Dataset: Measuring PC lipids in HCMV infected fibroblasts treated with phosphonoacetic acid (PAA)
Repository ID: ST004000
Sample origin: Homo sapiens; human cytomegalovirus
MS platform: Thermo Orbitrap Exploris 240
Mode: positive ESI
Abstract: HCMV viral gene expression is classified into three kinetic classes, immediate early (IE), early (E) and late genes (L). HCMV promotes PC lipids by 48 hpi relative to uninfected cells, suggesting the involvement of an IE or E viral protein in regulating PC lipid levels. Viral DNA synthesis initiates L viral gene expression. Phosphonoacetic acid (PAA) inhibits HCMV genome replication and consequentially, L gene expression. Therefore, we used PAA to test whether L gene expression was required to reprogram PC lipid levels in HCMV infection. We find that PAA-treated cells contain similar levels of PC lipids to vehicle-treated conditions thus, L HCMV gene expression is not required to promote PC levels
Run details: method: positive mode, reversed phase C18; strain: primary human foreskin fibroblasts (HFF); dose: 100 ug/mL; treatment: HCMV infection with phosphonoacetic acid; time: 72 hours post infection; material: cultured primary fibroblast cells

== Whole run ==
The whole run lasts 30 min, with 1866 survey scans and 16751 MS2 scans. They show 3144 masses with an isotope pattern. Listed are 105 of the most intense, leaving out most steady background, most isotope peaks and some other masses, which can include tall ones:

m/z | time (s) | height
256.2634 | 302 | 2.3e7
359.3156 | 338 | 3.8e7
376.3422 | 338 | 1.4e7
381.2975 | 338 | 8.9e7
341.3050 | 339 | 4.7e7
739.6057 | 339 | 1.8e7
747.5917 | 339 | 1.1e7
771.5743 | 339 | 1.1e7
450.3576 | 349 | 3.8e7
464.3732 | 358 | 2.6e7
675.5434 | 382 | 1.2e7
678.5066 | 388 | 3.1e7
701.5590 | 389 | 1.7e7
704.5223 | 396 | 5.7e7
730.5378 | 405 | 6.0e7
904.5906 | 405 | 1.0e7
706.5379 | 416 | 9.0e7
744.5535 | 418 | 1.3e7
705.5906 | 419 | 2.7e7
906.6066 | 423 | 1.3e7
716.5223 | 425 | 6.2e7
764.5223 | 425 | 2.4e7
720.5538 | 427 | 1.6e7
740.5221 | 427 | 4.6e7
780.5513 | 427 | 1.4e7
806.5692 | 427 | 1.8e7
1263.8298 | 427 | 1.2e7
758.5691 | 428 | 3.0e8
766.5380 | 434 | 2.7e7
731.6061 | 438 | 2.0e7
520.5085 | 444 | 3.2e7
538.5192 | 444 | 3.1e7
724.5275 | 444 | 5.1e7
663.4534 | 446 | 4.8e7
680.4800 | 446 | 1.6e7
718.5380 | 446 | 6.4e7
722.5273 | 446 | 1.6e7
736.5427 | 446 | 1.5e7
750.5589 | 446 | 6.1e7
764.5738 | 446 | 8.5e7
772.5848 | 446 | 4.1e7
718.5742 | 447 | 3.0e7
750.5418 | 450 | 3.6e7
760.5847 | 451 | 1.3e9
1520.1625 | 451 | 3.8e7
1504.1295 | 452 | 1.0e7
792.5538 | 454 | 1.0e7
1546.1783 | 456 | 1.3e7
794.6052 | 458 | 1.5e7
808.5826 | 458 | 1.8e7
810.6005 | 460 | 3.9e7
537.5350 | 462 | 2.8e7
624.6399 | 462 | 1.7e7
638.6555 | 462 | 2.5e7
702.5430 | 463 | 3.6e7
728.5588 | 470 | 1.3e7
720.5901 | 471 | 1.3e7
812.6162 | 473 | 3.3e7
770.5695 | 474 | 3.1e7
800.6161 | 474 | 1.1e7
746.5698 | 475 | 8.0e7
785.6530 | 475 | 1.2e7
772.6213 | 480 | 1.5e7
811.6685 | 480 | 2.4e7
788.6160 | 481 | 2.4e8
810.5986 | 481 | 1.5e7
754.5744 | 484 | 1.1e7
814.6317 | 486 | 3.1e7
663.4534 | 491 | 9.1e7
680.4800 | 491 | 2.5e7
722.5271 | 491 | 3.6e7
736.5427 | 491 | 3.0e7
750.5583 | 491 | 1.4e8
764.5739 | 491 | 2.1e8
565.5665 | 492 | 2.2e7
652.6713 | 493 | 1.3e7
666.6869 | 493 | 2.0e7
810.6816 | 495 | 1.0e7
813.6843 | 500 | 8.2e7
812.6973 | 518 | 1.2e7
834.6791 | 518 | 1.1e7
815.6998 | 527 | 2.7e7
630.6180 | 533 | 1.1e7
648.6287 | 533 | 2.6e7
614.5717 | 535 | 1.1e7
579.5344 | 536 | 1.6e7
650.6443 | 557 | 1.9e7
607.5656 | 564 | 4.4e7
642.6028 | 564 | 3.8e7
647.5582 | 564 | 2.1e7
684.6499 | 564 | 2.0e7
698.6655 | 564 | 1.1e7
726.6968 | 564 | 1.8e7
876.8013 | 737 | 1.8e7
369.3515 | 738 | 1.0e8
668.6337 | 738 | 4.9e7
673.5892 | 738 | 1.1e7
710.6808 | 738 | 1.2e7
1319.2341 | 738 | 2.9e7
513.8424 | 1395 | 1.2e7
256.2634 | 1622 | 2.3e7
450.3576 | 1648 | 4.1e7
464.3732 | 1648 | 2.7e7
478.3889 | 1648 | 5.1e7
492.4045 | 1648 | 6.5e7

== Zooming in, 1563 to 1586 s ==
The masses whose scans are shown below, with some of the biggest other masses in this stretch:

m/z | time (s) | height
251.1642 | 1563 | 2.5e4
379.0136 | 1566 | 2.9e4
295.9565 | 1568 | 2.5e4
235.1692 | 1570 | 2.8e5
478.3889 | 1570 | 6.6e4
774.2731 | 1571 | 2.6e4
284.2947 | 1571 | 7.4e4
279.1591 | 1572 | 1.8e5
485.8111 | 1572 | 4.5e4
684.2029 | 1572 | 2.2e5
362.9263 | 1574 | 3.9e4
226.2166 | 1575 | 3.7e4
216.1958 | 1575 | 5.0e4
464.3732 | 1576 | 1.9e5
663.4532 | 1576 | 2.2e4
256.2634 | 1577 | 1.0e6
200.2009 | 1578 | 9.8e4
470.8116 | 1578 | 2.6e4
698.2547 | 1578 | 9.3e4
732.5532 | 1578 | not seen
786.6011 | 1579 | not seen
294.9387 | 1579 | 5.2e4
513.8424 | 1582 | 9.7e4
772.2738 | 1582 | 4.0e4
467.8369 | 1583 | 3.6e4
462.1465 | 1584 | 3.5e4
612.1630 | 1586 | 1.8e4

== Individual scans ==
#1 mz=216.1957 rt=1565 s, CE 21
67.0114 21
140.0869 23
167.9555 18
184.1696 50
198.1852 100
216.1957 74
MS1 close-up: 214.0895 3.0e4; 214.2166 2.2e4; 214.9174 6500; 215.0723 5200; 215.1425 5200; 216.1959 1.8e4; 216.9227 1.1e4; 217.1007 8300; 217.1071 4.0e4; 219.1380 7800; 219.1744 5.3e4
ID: The ion is C12H26NO2+.
Peak formulas, by exact mass: 184.1696 = C11H22NO+ (CH4O lost) | 198.1852 = C12H24NO+ (H2O lost) | 216.1957 = precursor

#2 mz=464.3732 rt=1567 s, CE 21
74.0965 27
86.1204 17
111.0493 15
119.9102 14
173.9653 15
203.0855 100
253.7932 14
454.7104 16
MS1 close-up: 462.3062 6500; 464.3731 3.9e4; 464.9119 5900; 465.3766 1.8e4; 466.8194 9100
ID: Ion formula probably C28H50NO4+.

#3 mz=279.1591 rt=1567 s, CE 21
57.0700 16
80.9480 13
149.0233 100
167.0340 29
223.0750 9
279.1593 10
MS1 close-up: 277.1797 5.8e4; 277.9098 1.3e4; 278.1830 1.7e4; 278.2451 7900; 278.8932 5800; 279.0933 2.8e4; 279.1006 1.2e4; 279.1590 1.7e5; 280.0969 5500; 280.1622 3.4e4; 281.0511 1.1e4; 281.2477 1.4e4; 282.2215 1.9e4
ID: Tentatively MEHP, CCCCC(CC)COC(=O)c1ccccc1C(=O)O (C16H22O4, [M+H]+). Likely class: Benzene and substituted derivatives.
Ranked candidates for C16H22O4 [M+H]+: 66% MEHP, CCCCC(CC)COC(=O)c1ccccc1C(=O)O | 4% Octyl hydrogen phthalate, CCCCCCCCOC(=O)c1ccccc1C(=O)O | 30% not listed
Peak formulas, by exact mass: 57.0700 = C4H9+ | 149.0233 = C8H5O3+ (C8H18O lost) | 167.0340 = C8H7O4+ (C8H16 lost) | 279.1593 = precursor

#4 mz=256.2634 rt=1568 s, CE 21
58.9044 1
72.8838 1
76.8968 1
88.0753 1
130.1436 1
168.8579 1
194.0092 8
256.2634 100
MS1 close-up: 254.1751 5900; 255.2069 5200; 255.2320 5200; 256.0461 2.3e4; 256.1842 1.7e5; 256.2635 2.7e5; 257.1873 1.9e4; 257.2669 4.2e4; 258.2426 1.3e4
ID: Ion formula probably C16H34NO+.

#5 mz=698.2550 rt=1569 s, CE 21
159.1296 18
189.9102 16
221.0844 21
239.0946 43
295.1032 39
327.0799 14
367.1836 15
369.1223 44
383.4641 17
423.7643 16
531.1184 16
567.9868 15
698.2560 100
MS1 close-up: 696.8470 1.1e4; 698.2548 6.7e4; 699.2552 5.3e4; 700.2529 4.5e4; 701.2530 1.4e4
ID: Likely siloxane background ion. A better scan would help confirm this.

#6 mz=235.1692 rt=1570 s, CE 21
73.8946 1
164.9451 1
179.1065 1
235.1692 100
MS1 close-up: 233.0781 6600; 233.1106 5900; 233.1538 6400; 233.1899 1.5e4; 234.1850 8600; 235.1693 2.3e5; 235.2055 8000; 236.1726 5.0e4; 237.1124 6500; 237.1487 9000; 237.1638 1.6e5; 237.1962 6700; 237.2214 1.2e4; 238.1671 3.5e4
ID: Ion formula probably C15H23O2+.

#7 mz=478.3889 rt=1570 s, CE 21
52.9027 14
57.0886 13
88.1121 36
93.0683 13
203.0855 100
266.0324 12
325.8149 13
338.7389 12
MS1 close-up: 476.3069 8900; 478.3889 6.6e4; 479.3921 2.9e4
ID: Ion formula probably C29H52NO4+.

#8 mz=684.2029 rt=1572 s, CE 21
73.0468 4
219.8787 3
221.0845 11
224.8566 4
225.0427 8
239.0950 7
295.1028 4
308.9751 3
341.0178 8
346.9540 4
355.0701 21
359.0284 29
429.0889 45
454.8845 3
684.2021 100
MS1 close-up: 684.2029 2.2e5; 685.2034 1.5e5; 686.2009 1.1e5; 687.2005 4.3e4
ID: Likely siloxane background ion.

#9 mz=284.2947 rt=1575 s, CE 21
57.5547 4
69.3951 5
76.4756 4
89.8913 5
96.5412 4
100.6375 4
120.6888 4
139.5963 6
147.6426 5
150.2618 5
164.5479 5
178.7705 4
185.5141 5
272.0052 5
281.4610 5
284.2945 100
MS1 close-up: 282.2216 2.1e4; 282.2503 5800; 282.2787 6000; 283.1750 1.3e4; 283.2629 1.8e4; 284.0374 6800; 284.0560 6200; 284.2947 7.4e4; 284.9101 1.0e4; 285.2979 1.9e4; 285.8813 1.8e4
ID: Ion formula probably C18H38NO+. A better scan would help confirm this.

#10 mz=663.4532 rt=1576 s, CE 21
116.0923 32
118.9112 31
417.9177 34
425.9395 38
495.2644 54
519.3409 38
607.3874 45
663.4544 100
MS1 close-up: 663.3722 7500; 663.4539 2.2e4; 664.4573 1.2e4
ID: Ion formula probably C42H64O4P+.

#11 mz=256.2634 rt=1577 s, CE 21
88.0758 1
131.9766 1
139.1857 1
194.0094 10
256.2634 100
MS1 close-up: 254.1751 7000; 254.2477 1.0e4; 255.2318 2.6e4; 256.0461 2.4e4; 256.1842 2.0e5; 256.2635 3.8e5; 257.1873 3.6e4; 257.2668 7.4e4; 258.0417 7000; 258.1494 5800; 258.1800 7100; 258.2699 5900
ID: Ion formula probably C16H34NO+.

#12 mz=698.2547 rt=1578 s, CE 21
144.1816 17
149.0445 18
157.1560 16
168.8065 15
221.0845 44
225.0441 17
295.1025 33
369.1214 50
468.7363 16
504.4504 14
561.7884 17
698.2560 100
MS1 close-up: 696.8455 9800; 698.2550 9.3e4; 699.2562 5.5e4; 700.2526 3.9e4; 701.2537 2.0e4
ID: Likely siloxane background ion. A better scan would help confirm this.

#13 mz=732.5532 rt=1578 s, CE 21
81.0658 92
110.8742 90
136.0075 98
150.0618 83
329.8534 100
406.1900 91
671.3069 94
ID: Ion formula probably C40H79NO8P+. Much of the strong signal is not assigned to this ion.

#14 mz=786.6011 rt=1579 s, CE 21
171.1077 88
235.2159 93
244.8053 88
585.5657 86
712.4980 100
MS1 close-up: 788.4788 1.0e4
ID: Ion formula probably C44H85NO8P+. Much of the strong signal is not assigned to this ion.

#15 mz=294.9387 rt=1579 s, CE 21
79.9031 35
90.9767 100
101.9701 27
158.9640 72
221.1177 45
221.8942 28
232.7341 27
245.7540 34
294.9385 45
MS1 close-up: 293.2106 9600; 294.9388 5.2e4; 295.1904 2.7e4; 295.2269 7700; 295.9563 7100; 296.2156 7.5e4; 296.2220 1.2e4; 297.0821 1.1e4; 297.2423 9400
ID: Likely salt cluster ion.

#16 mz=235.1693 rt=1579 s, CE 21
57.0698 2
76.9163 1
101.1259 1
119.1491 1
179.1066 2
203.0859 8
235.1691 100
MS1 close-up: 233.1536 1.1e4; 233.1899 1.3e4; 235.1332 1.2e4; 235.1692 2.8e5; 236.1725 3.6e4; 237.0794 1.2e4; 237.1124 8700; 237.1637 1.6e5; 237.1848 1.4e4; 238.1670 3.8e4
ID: Ion formula probably C15H23O2+.

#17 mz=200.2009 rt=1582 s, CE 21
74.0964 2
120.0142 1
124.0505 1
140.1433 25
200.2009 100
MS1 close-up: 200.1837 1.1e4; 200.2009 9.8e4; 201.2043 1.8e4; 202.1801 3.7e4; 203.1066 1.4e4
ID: The ion is C12H26NO+.
Peak formulas, by exact mass: 74.0964 = C4H12N+ (C8H14O lost) | 140.1433 = C9H18N+ (C3H8O lost) | 200.2009 = precursor

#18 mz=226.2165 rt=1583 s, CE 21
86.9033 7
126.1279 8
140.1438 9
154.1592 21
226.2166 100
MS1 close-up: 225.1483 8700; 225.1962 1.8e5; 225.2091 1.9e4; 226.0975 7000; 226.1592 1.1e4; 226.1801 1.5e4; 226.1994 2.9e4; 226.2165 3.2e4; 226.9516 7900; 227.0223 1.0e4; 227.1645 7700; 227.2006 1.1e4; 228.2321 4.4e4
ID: Ion C14H28NO+, likely [M+H]+ of C14H27NO; structure open. The spectrum may be mixed.
Peak formulas, by exact mass: 126.1279 = C8H16N+ (C6H12O lost) | 140.1438 = C9H18N+ (C5H10O lost) | 154.1592 = C10H20N+ (C4H8O lost) | 226.2166 = precursor

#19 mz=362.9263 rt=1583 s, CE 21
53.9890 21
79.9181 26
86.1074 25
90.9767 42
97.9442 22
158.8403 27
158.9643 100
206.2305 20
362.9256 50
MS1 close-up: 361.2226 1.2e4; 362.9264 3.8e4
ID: Likely salt cluster ion.

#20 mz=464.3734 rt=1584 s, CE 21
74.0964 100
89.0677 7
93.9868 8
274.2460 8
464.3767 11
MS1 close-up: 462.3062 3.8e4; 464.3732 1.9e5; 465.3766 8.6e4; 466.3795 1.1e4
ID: Ion formula probably C28H50NO4+. A better scan would help confirm this.
Peak formulas, by exact mass: 74.0964 = C4H12N+ | 464.3767 = precursor

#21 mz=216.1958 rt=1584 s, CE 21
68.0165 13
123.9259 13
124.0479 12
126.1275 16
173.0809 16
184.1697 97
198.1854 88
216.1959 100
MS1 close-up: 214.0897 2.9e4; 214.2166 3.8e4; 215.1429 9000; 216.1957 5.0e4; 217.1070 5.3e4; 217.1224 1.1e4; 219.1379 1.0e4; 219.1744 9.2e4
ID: Ion C12H26NO2+, likely [M+H]+ of C12H25NO2; structure open.
Peak formulas, by exact mass: 126.1275 = C8H16N+ (C4H10O2 lost) | 184.1697 = C11H22NO+ (CH4O lost) | 198.1854 = C12H24NO+ (H2O lost) | 216.1959 = precursor

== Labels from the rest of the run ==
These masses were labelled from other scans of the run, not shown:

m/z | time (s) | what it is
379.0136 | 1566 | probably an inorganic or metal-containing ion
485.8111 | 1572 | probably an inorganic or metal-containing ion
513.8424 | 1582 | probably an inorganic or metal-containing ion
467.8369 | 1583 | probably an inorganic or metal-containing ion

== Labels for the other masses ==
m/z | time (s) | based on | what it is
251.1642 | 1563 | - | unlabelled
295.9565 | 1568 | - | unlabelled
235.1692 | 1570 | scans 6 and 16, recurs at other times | tentatively C15H23O2+ (perhaps background, or a peak's tail)
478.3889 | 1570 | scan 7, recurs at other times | tentatively C29H52NO4+ (perhaps background, or a peak's tail)
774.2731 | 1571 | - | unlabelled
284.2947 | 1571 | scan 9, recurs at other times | tentatively C18H38NO+ (perhaps background, or a peak's tail)
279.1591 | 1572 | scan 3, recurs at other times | tentatively MEHP, C16H22O4 [M+H]+, usually a lab contaminant (perhaps background, or a peak's tail)
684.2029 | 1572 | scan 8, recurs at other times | probably a siloxane background ion (perhaps background, or a peak's tail)
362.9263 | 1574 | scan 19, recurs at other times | probably a salt cluster ion (perhaps background, or a peak's tail)
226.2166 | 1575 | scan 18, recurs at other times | probably C14H27NO [M+H]+ (the spectrum may be mixed) (perhaps background, or a peak's tail)
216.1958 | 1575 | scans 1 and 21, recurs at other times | probably C12H25NO2 [M+H]+ (perhaps background, or a peak's tail)
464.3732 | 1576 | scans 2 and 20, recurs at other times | tentatively C28H50NO4+ (perhaps background, or a peak's tail)
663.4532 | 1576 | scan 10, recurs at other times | tentatively C42H64O4P+ (perhaps background, or a peak's tail)
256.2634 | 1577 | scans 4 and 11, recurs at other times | tentatively C16H34NO+ (perhaps background, or a peak's tail)
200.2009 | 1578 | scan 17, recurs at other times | C12H26NO+ (perhaps background, or a peak's tail)
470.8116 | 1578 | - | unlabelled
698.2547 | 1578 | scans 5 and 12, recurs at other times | probably a siloxane background ion (perhaps background, or a peak's tail)
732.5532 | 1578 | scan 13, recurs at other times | tentatively C40H79NO8P+ (the spectrum may be mixed) (not in the survey scan, so doubtful) (perhaps background, or a peak's tail)
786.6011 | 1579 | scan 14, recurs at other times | tentatively C44H85NO8P+ (the spectrum may be mixed) (not in the survey scan, so doubtful) (perhaps background, or a peak's tail)
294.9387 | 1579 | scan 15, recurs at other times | probably a salt cluster ion (perhaps background, or a peak's tail)
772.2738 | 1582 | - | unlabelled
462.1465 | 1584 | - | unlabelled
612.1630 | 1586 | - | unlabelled